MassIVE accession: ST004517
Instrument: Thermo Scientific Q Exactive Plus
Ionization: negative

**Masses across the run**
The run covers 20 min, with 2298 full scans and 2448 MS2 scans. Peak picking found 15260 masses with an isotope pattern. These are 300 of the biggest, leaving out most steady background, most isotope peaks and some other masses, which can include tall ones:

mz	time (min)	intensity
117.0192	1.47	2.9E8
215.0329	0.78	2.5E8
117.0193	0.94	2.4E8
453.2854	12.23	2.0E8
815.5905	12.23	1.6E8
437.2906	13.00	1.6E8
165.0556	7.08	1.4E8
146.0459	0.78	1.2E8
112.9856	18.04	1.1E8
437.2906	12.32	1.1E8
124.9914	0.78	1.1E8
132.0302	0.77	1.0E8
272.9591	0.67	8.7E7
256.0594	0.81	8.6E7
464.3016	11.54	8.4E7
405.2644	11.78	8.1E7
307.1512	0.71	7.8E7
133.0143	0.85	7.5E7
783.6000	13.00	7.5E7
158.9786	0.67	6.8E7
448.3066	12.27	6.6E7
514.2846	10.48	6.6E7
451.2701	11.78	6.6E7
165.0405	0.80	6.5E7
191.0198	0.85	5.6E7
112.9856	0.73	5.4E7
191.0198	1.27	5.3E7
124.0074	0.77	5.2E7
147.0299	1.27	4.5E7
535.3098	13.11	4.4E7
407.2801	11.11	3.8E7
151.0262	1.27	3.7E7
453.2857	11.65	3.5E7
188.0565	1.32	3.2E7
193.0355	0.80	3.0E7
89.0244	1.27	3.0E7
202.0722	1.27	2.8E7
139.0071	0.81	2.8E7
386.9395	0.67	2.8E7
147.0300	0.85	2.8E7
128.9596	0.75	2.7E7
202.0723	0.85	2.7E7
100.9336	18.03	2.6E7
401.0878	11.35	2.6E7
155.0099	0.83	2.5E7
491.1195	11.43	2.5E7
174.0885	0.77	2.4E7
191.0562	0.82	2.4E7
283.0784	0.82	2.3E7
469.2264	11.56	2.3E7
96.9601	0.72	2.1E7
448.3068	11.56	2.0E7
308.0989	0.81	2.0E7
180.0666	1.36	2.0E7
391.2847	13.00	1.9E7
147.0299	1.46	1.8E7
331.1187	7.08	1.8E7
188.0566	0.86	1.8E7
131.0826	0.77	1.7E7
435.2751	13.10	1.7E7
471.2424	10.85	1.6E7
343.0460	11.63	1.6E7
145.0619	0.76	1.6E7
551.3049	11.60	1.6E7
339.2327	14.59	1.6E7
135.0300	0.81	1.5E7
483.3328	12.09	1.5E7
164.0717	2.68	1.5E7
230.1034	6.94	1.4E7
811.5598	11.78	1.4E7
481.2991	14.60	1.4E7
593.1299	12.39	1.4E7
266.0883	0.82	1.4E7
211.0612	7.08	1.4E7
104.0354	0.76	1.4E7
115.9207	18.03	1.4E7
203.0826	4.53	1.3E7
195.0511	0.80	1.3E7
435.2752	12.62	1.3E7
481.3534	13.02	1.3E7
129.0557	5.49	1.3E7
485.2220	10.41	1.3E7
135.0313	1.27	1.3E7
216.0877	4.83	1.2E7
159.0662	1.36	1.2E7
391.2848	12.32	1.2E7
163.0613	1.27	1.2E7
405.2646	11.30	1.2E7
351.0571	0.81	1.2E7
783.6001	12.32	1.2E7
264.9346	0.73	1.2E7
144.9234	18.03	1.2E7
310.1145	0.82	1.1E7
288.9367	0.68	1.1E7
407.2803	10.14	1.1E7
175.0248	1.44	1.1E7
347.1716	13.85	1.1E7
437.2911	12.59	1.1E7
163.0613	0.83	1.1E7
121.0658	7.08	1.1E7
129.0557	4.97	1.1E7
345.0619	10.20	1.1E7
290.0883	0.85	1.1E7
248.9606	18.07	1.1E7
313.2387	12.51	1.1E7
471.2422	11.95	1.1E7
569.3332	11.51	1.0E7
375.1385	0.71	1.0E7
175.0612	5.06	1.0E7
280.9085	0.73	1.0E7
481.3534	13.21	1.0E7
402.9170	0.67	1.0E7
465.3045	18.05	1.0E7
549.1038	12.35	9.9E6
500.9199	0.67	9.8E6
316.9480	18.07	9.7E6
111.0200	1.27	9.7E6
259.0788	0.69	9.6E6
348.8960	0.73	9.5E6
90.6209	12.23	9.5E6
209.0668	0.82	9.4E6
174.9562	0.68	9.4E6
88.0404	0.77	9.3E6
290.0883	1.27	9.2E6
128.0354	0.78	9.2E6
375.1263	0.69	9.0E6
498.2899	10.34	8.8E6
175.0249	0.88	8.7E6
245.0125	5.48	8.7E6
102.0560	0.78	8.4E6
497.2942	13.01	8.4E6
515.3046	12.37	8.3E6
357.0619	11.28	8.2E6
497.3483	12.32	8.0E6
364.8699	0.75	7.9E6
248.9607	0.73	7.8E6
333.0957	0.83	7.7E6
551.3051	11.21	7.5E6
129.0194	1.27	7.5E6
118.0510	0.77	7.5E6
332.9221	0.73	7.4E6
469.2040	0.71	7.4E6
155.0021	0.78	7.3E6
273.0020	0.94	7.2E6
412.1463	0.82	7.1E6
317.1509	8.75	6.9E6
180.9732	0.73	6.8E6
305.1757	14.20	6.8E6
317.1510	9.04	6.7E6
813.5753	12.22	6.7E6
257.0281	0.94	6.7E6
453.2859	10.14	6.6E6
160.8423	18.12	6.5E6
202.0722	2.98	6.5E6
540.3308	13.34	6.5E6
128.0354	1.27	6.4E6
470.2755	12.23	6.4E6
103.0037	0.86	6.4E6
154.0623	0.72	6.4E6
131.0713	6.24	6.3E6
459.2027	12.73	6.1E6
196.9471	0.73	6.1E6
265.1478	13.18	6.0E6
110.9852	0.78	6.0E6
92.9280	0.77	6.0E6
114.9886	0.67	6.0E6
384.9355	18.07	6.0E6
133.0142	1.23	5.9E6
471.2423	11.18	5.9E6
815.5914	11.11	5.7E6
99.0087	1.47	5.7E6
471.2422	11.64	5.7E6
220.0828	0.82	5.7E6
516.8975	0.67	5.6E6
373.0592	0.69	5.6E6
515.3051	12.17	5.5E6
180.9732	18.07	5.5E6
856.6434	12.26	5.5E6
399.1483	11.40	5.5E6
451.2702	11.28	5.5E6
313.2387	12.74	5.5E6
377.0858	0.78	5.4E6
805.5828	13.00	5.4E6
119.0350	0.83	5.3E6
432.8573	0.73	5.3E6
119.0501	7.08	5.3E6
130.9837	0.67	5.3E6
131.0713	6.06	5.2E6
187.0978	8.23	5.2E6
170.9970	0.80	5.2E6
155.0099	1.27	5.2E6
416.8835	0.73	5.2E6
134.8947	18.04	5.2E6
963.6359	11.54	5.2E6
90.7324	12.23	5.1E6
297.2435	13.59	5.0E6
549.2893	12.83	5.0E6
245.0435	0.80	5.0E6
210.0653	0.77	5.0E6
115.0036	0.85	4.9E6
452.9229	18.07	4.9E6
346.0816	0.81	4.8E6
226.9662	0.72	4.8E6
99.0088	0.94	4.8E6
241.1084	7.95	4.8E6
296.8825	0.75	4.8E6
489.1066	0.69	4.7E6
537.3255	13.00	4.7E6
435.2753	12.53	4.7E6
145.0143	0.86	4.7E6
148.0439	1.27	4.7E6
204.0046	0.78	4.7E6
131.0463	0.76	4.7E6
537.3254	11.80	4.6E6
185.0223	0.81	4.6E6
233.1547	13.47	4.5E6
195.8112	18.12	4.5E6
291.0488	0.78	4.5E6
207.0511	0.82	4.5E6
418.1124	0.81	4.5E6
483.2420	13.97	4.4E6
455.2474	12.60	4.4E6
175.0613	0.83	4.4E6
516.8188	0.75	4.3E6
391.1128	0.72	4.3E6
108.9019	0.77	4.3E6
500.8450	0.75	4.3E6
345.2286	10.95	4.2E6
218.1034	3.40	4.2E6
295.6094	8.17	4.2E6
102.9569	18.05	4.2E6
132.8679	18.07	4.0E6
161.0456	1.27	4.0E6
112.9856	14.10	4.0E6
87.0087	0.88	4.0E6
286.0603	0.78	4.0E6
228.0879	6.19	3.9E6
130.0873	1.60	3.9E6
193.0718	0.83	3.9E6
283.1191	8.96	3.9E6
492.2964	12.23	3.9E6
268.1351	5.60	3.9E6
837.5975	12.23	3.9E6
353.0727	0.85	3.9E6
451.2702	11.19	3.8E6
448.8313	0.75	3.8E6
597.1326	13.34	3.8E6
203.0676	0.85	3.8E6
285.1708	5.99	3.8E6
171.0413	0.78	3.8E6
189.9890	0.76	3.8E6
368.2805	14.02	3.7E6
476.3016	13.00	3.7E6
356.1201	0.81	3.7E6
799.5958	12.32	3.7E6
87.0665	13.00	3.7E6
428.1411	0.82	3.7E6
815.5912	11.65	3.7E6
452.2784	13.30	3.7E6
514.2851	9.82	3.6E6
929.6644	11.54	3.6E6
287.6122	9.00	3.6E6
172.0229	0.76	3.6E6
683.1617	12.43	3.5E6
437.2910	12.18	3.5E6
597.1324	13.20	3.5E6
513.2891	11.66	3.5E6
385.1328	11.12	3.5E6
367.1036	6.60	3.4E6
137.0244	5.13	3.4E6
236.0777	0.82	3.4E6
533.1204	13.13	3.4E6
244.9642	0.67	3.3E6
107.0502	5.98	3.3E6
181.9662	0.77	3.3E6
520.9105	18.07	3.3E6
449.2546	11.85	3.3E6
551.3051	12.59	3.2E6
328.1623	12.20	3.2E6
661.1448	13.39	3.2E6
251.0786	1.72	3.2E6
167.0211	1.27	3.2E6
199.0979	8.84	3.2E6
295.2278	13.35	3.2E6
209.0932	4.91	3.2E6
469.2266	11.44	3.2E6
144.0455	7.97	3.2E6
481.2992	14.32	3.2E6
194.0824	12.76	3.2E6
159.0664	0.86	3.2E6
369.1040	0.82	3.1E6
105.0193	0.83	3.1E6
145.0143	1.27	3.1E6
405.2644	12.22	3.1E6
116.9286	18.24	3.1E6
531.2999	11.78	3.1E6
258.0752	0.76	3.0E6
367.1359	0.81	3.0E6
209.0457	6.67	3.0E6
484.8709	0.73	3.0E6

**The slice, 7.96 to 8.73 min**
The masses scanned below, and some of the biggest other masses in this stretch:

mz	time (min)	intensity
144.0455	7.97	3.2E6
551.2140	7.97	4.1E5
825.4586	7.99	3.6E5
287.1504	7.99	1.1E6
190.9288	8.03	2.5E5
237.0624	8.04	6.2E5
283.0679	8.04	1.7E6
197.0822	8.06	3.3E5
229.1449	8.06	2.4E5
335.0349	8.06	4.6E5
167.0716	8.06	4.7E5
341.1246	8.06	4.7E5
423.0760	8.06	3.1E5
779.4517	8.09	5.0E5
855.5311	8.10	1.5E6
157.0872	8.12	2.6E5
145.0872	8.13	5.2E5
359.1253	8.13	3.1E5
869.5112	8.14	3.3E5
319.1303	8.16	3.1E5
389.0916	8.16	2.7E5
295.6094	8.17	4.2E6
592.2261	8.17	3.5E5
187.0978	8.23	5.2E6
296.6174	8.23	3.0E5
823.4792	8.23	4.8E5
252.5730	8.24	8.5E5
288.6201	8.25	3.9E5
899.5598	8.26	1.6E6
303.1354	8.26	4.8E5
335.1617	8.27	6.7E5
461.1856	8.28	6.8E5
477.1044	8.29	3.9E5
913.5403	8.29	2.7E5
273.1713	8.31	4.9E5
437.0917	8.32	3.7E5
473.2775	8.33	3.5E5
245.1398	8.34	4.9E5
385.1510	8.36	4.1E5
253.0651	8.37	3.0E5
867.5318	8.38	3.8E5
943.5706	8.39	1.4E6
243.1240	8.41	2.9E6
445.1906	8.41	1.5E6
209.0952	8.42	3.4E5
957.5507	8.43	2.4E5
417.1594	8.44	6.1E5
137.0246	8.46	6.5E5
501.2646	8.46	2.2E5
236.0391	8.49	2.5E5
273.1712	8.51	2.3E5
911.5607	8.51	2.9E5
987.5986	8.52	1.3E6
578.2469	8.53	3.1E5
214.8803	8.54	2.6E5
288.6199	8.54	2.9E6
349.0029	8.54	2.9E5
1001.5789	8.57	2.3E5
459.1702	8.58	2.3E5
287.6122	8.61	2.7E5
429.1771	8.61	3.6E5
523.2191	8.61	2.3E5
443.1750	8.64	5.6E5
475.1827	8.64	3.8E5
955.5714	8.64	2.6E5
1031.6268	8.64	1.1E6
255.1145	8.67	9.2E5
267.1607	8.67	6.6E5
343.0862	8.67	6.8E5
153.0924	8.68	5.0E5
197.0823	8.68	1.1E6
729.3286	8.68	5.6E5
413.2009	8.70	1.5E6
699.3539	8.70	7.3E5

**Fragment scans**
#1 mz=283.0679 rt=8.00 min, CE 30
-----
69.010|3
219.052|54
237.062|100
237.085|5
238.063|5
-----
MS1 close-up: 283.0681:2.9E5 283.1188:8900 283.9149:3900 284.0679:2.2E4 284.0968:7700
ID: Precursor loses CH2O2 to 237.062, CH2O2 + H2O to 219.052. Ranked ion formulas (unconfirmed): C10H11N4O6- 0.13. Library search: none.

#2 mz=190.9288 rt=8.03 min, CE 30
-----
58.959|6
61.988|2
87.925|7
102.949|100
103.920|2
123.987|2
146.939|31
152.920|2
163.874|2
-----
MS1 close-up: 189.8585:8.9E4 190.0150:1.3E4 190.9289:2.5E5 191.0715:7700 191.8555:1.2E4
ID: Reads as inorganic or metal-containing ion.

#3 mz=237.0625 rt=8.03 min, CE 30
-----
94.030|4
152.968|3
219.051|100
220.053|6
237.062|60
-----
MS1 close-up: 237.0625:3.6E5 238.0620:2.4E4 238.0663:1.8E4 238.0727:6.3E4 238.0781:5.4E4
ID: Precursor loses H2O to 219.051. Ranked ion formulas (unconfirmed): C9H17O3S2- 0.20; C9H9N4O4- 0.18. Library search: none.

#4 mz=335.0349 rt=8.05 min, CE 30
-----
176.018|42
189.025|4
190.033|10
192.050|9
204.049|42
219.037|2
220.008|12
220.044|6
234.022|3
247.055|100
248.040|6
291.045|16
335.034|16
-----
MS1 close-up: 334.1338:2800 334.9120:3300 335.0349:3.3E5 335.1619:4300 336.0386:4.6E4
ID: Likely formula C14H12N2O6S ([M-H]-, ion C14H11N2O6S-).
Assigned peaks:
176.018: C9H6NOS- (C5H5NO5 lost)
190.033: C10H8NOS- (C4H3NO5 lost)
204.049: C11H10NOS- (C3HNO5 lost)
220.008: C10H6NO3S- (C4H5NO3 lost)
220.044: C11H10NO2S- (C3HNO4 lost)
247.055: C12H11N2O2S- (C2O4 lost)
291.045: C13H11N2O4S- (CO2 lost)
335.034: C14H11N2O6S- precursor

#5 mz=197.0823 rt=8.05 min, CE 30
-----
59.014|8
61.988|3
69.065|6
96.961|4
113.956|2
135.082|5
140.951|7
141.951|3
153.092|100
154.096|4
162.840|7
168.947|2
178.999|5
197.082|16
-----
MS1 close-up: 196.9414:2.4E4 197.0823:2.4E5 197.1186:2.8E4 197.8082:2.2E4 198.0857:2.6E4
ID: Likely formula C10H14O4 ([M-H]-, ion C10H13O4-).
Assigned peaks:
59.014: C2H3O2- (C8H10O2 lost)
135.082: C9H11O- (CH2O3 lost)
153.092: C9H13O2- (CO2 lost)
197.082: C10H13O4- precursor
Chance of each structure for C10H14O4 [M-H]-:
6% Camphanic acid, CC12CCC(C(=O)O)(OC1=O)C2(C)C
94% not listed

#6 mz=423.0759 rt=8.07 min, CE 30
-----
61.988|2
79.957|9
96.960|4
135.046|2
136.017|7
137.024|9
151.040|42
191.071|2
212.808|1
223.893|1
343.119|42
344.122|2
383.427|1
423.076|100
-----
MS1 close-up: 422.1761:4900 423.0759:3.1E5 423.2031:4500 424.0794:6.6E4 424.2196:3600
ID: Likely formula C19H20O9S ([M-H]-, ion C19H19O9S-). Likely class: Furanoid lignans.
Assigned peaks:
96.960: HO4S-
135.046: C8H7O2-
136.017: C7H4O3-•
137.024: C7H5O3-
151.040: C8H7O3-
191.071: C11H11O3-
343.119: C19H19O6- (SO3 lost)
423.076: C19H19O9S- precursor

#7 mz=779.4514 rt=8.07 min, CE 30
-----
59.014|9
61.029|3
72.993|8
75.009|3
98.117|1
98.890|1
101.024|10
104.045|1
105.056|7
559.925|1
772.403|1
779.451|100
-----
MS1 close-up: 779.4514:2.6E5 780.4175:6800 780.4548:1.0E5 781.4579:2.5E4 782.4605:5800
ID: No formula scored well. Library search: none.

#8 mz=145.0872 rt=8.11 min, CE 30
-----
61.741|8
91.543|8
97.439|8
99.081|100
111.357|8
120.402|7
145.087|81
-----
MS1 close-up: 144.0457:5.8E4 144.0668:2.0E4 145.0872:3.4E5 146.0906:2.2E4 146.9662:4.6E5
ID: Ion formula C7H13O3-; adduct and structure open. A better scan would help confirm this.
Assigned peaks:
99.081: C6H11O- (CH2O2 lost)
145.087: C7H13O3- precursor

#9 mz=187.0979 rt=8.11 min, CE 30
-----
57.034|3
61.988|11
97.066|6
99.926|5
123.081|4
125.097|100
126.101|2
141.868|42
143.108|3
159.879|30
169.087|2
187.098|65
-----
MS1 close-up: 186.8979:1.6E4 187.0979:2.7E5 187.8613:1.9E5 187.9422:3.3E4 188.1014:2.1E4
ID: Best ion formula, uncertain: C9H15O4-. This spectrum alone may not be enough to confirm it.
Assigned peaks:
97.066: C6H9O- (C3H6O3 lost)
125.097: C8H13O- (CH2O3 lost)
187.098: C9H15O4- precursor

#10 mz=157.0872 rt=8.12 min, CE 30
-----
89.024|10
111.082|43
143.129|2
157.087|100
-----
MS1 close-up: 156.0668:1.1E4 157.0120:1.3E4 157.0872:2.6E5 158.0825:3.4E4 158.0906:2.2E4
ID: Ion formula C8H13O3-; adduct and structure open.
Assigned peaks:
89.024: C3H5O3- (C5H8 lost)
111.082: C7H11O- (CH2O2 lost)
157.087: C8H13O3- precursor

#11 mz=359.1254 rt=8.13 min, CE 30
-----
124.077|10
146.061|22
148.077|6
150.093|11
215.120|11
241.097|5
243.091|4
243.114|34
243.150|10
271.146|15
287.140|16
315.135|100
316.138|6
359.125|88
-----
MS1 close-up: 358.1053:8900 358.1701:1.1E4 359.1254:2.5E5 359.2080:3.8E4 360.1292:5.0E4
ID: Likely formula C18H20N2O6 ([M-H]-, ion C18H19N2O6-). Likely class: Tetrapyrroles and derivatives.
Assigned peaks:
124.077: C7H10NO-
146.061: C9H8NO-
148.077: C9H10NO-
150.093: C9H12NO-
215.120: C13H15N2O- (C5H4O5 lost)
241.097: C14H13N2O2- (C4H6O4 lost)
243.114: C14H15N2O2- (C4H4O4 lost)
243.150: C15H19N2O- (C3O5 lost)
271.146: C16H19N2O2- (C2O4 lost)
287.140: C16H19N2O3- (C2O3 lost)
315.135: C17H19N2O4- (CO2 lost)
359.125: C18H19N2O6- precursor
Chance of each structure for C18H20N2O6 [M-H]-:
12% CC1=C(CCC(=O)O)C(=Cc2[nH]c(C=O)c(C)c2CCC(=O)O)NC1=O (in silico)
88% not listed

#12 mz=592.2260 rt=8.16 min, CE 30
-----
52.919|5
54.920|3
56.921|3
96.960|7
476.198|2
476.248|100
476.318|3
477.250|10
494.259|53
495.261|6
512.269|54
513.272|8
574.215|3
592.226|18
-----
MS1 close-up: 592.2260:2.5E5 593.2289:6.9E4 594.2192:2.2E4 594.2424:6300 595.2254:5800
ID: Best ion formula, uncertain: C26H42NO10S2-.

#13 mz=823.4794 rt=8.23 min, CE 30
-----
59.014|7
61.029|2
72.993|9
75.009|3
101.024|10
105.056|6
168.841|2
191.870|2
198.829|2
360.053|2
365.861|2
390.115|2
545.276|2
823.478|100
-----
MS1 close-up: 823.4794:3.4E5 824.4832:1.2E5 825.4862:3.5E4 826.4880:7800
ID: No formula scored well. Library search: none.

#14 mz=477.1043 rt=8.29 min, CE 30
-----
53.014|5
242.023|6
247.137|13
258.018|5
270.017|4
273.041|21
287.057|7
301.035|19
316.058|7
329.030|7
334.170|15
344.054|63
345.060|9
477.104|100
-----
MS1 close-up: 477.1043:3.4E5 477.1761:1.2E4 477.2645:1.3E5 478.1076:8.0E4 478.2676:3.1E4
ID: [M-H]- of C22H22O12; a weak lead is COc1cc(-c2oc3cc(O)cc(O)c3c(=O)c2OC2OCC(O)C(O)C2O)cc(OC)c1O or something close to it. Likely class: Flavonoids.
Assigned peaks:
273.041: C14H9O6-
301.035: C15H9O7- (C7H12O5 lost)
316.058: C16H12O7-•
329.030: C16H9O8- (C6H12O4 lost)
344.054: C17H12O8-•
477.104: C22H21O12- precursor
Chance of each structure for C22H22O12 [M-H]-:
16% COc1cc(-c2oc3cc(O)cc(O)c3c(=O)c2OC2OC(CO)C(O)C2O)cc(OC)c1O
16% COc1cc(-c2oc3cc(O)cc(O)c3c(=O)c2OC2OCC(O)C(O)C2O)cc(OC)c1O
68% not listed

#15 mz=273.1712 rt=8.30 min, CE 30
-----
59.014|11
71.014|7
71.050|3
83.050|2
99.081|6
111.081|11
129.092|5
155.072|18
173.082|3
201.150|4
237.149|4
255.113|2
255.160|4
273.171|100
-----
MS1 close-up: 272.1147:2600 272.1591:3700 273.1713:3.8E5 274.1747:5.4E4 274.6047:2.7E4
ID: Tentatively the lipid FA 14:1;O3 (C14H26O5, [M-H]-).
Assigned peaks:
59.014: C2H3O2-
71.014: C3H3O2-
71.050: C4H7O-
83.050: C5H7O- (C9H18O4 lost)
99.081: C6H11O- (C8H14O4 lost)
111.081: C7H11O- (C7H14O4 lost)
129.092: C7H13O2- (C7H12O3 lost)
155.072: C8H11O3- (C6H14O2 lost)
173.082: C8H13O4- (C6H12O lost)
201.150: C11H21O3- (C3H4O2 lost)
237.149: C14H21O3- (2 H2O lost)
255.160: C14H23O4- (H2O lost)
273.171: C14H25O5- precursor

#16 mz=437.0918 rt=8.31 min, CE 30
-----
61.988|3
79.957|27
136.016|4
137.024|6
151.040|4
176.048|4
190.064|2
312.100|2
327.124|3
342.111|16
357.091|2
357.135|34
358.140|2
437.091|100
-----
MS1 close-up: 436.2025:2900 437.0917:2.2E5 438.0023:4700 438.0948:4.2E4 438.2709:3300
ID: Likely formula C20H22O9S ([M-H]-, ion C20H21O9S-).
Assigned peaks:
136.016: C7H4O3-•
137.024: C7H5O3-
151.040: C8H7O3-
176.048: C10H8O3-•
327.124: C19H19O5- (CH2O4S lost)
342.111: C19H18O6-•
357.135: C20H21O6- (SO3 lost)
437.091: C20H21O9S- precursor
Chance of each structure for C20H22O9S [M-H]-:
18% COc1cc(C2OCC3C(c4ccc(OS(=O)(=O)O)c(OC)c4)OCC23)ccc1O
82% not listed

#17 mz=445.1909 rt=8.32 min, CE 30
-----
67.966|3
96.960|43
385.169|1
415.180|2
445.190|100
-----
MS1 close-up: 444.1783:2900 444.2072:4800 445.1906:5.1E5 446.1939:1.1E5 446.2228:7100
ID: Likely formula C21H34O8S ([M-H]-, ion C21H33O8S-). Likely class: Steroids and steroid derivatives.
Assigned peaks:
96.960: HO4S-
415.180: C20H31O7S- (CH2O lost)
445.190: C21H33O8S- precursor
Chance of each structure for C21H34O8S [M-H]-:
8% CC12CCC(O)CC1CCC1C2C(OS(=O)(=O)O)CC2(C)C1CCC2(O)C(=O)CO (in silico)
5% Ptilosteroid A, C=CC1C(O)C(O)C2C3CCC4C(O)C(O)C(OS(=O)(=O)O)CC4(C)C3CCC12C
4% CC12CCC(OS(=O)(=O)O)CC1CCC1C2C(O)CC2(C)C1CCC2(O)C(=O)CO (in silico)
83% not listed

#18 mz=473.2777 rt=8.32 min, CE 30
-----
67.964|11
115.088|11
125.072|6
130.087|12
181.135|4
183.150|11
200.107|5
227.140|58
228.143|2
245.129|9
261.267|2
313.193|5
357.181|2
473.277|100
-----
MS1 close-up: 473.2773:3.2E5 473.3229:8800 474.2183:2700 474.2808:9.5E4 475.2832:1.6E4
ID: Likely formula C25H38N4O5 ([M-H]-, ion C25H37N4O5-). Likely class: Polypeptides.
Assigned peaks:
115.088: C5H11N2O-
125.072: C6H9N2O-
130.087: C6H12NO2-
181.135: C10H17N2O-
183.150: C10H19N2O-
200.107: C13H14NO-
227.140: C11H19N2O3-
245.129: C14H17N2O2-
313.193: C19H25N2O2- (C6H12N2O3 lost)
357.181: C20H25N2O4- (C5H12N2O lost)
473.277: C25H37N4O5- precursor
Chance of each structure for C25H38N4O5 [M-H]-:
10% CC(C)CC(NC(=O)C1CCCN1C(=O)C(Cc1ccccc1)NC(=O)C(N)C(C)C)C(=O)O (in silico)
9% CCC(C)C(NC(=O)C1CCCN1C(=O)C(Cc1ccccc1)NC(=O)C(N)C(C)C)C(=O)O (in silico)
81% not listed

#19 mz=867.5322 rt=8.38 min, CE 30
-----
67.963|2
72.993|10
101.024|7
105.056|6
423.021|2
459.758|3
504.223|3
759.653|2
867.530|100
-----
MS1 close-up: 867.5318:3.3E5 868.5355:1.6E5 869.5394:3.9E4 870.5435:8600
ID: No formula scored well. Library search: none.

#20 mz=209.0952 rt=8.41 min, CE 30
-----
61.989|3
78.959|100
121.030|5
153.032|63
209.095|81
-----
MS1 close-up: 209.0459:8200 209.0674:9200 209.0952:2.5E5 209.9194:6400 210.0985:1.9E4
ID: Likely formula C8H19O4P ([M-H]-, ion C8H18O4P-). Likely class: Organic phosphoric acids and derivatives.
Assigned peaks:
78.959: O3P- (C8H18O lost)
153.032: C4H10O4P- (C4H8 lost)
209.095: C8H18O4P- precursor
Chance of each structure for C8H19O4P [M-H]-:
22% Di-n-butyl phosphate, CCCCOP(=O)(O)OCCCC
6% ditert-butyl hydrogen phosphate, CC(C)(C)OP(=O)(O)OC(C)(C)C
4% bis(2-methylpropyl) hydrogen phosphate, CC(C)COP(=O)(O)OCC(C)C
68% not listed

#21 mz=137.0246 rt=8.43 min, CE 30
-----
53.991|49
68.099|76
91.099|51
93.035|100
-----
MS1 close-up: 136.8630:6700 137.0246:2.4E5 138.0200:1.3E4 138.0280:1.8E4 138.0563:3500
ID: Likely formula C7H6O3 ([M-H]-, ion C7H5O3-). Some main peaks are unassigned, so the spectrum may be mixed.

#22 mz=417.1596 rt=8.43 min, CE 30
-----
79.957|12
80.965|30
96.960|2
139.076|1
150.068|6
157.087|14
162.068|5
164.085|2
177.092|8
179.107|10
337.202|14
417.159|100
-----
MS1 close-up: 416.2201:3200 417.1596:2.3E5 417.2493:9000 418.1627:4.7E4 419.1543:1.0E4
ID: Likely formula C19H30O8S ([M-H]-, ion C19H29O8S-).
Assigned peaks:
80.965: HO3S-
96.960: HO4S-
150.068: C9H10O2-•
157.087: C8H13O3-
162.068: C10H10O2-•
177.092: C11H13O2-
179.107: C11H15O2-
337.202: C19H29O5- (SO3 lost)
417.159: C19H29O8S- precursor

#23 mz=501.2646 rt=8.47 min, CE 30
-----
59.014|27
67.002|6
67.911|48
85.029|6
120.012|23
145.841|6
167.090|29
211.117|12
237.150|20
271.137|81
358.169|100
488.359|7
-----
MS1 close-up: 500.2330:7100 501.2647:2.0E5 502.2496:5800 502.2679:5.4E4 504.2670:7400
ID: No formula scored well. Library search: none.

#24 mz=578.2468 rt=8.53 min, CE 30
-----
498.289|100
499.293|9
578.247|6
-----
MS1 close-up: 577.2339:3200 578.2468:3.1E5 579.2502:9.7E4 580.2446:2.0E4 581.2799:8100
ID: Precursor loses SO3 to 498.289. Ranked ion formulas (unconfirmed): C26H44NO9S2- 0.31. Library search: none.

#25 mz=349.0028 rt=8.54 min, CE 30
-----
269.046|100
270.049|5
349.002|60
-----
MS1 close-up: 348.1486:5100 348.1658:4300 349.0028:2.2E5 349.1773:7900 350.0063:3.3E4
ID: Likely formula C15H10O8S ([M-H]-, ion C15H9O8S-).
Assigned peaks:
269.046: C15H9O5- (SO3 lost)
349.002: C15H9O8S- precursor

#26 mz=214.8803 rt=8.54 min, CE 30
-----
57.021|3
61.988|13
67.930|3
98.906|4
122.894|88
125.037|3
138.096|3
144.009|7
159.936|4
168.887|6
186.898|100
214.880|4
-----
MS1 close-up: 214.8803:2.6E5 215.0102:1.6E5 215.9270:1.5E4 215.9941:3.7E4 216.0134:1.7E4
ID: Reads as inorganic or metal-containing ion.

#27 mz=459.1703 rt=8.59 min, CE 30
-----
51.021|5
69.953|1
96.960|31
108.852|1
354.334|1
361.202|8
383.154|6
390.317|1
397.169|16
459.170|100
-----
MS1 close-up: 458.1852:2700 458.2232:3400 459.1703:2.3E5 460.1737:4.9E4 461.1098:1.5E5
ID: Best ion formula, uncertain: C21H31O9S-.
Assigned peaks:
96.960: HO4S-
361.202: C21H29O5- (H2O4S lost)
383.154: C19H27O6S- (C2H4O3 lost)
397.169: C20H29O6S- (CH2O3 lost)
459.170: C21H31O9S- precursor

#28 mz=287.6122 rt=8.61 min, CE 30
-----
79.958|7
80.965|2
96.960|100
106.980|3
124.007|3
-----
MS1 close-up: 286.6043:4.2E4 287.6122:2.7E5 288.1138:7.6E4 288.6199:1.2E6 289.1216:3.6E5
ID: Reads as inorganic or metal-containing ion.

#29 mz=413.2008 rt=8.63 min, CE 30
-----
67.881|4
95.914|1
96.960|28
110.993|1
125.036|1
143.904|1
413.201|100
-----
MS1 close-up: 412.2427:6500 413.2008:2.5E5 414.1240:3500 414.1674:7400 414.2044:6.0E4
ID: Best ion formula, uncertain: C21H33O6S-. Another ion of the same compound would help confirm this.
Assigned peaks:
96.960: HO4S-
413.201: C21H33O6S- precursor

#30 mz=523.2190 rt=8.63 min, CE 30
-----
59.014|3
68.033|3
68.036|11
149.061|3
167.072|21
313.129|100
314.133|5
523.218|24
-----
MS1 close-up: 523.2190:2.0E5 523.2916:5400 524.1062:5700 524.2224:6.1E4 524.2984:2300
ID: Best ion formula, uncertain: C26H35O11-.
Assigned peaks:
167.072: C9H11O3-
313.129: C15H21O7-
523.218: C26H35O11- precursor

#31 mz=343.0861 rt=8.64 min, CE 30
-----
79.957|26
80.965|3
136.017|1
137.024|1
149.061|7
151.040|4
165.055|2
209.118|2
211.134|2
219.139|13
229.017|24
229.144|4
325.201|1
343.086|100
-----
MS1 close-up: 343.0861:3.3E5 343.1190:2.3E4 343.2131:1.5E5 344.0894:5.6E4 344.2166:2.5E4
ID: Likely formula C15H20O7S ([M-H]-, ion C15H19O7S-).
Assigned peaks:
80.965: HO3S-
137.024: C7H5O3-
149.061: C9H9O2- (C6H10O5S lost)
151.040: C8H7O3- (C7H12O4S lost)
165.055: C9H9O3- (C6H10O4S lost)
209.118: C12H17O3- (C3H2O4S lost)
211.134: C12H19O3- (C3O4S lost)
219.139: C14H19O2- (CO5S lost)
229.017: C9H9O5S- (C6H10O2 lost)
343.086: C15H19O7S- precursor
Chance of each structure for C15H20O7S [M-H]-:
50% gamma-CEHC sulfate, Cc1c(OS(=O)(=O)O)cc2c(c1C)OC(C)(CCC(=O)O)CC2
50% not listed

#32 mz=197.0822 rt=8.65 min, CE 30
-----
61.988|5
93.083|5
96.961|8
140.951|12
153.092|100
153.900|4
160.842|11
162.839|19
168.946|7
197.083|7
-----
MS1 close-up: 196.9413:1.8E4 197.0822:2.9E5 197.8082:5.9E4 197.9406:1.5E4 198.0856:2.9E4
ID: Likely formula C10H14O4 ([M-H]-, ion C10H13O4-).
Assigned peaks:
153.092: C9H13O2- (CO2 lost)
197.083: C10H13O4- precursor
Chance of each structure for C10H14O4 [M-H]-:
6% Camphanic acid, CC12CCC(C(=O)O)(OC1=O)C2(C)C
94% not listed

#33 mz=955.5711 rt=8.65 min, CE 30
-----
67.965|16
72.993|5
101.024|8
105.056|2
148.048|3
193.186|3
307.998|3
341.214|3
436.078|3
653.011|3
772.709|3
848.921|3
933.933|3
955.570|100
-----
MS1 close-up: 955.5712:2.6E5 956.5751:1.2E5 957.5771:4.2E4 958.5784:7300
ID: No formula scored well. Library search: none.

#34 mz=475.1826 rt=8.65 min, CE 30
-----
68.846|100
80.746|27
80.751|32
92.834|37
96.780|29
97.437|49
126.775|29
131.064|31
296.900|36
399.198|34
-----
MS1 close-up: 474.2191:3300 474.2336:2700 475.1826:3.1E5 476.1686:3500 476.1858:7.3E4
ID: Ion formula C21H31O12-; adduct and structure open. Another ion of the same compound would help confirm this. Some main peaks are unassigned, so the spectrum may be mixed.

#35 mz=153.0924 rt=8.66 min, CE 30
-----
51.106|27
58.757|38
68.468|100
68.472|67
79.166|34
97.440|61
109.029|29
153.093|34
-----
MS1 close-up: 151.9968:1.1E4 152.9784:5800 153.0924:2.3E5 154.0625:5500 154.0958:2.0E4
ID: Elutes with scan 32, whose fragments include this mass, so it may be a piece formed before the scan. From this scan alone: Best ion formula, uncertain: C9H13O2-. Another ion of the same compound would help confirm this. Some main peaks are unassigned, so the spectrum may be mixed.

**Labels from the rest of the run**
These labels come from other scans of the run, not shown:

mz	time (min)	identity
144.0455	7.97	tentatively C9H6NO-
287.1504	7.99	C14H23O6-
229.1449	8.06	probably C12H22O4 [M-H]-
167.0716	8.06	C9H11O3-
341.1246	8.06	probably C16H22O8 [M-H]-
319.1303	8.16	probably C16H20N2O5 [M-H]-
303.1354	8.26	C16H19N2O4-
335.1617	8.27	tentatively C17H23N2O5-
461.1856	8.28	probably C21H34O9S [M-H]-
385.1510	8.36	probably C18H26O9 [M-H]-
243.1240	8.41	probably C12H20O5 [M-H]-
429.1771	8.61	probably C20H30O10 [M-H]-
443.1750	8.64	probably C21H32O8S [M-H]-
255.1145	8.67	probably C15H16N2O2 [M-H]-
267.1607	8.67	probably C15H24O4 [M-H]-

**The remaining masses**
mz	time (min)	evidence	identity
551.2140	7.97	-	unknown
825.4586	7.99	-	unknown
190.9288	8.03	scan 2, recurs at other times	probably an inorganic or metal-containing ion (perhaps background, or a peak's tail)
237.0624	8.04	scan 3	unknown
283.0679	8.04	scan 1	unknown
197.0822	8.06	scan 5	probably C10H14O4 [M-H]-
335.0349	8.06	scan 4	probably C14H12N2O6S [M-H]-
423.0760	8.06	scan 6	probably C19H20O9S [M-H]-
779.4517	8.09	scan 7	unknown
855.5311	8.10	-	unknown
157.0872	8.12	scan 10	C8H13O3-
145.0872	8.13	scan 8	probably C7H13O3-
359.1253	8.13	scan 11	probably C18H20N2O6 [M-H]-
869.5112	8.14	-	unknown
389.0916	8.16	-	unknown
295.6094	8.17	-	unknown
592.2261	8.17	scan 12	tentatively C26H42NO10S2-
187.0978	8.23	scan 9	tentatively C9H15O4-
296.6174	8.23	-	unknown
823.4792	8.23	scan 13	unknown
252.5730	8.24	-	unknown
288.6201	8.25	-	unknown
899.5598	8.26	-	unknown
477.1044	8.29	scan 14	tentatively COc1cc(-c2oc3cc(O)cc(O)c3c(=O)c2OC2OCC(O)C(O)C2O)cc(OC)c1O or an isomer, C22H22O12 [M-H]-
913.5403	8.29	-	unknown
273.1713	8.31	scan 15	tentatively FA 14:1;O3, C14H26O5 [M-H]-
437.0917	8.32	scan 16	probably C20H22O9S [M-H]-
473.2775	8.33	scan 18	probably C25H38N4O5 [M-H]-
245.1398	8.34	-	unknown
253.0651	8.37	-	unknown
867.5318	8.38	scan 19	unknown
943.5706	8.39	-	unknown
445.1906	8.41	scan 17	probably C21H34O8S [M-H]-
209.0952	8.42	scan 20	probably C8H19O4P [M-H]-
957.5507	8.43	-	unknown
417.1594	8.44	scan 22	probably C19H30O8S [M-H]-
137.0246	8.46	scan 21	probably C7H6O3 [M-H]- (the spectrum may be mixed)
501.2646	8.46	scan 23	unknown
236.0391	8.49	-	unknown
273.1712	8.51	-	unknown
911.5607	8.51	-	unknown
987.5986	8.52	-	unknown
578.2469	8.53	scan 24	unknown
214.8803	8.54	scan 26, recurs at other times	probably an inorganic or metal-containing ion (perhaps background, or a peak's tail)
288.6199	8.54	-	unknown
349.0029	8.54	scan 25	probably C15H10O8S [M-H]-
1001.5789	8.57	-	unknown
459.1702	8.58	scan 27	tentatively C21H31O9S-
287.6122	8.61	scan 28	probably an inorganic or metal-containing ion
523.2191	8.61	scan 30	tentatively C26H35O11-
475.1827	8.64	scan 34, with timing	probably [M+HCOO]- of the molecule that gives 429.1771 (C20H30O10)
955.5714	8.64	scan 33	unknown
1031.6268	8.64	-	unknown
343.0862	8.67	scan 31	probably C15H20O7S [M-H]-
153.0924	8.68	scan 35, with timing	C9H13O2-, probably an in-source fragment of the molecule that gives 197.0823 (C10H14O4)
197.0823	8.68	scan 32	probably C10H14O4 [M-H]-
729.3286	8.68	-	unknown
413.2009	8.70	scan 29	tentatively C21H33O6S-
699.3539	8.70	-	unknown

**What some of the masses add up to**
- At 8.61 min, 2 masses probably come from one molecule, C20H30O10: 429.1771 [M-H]- and 475.1827 [M+HCOO]-.
- At 8.68 min, 2 masses probably come from one molecule, C10H14O4: 197.0823 [M-H]- and 153.0924 fragment.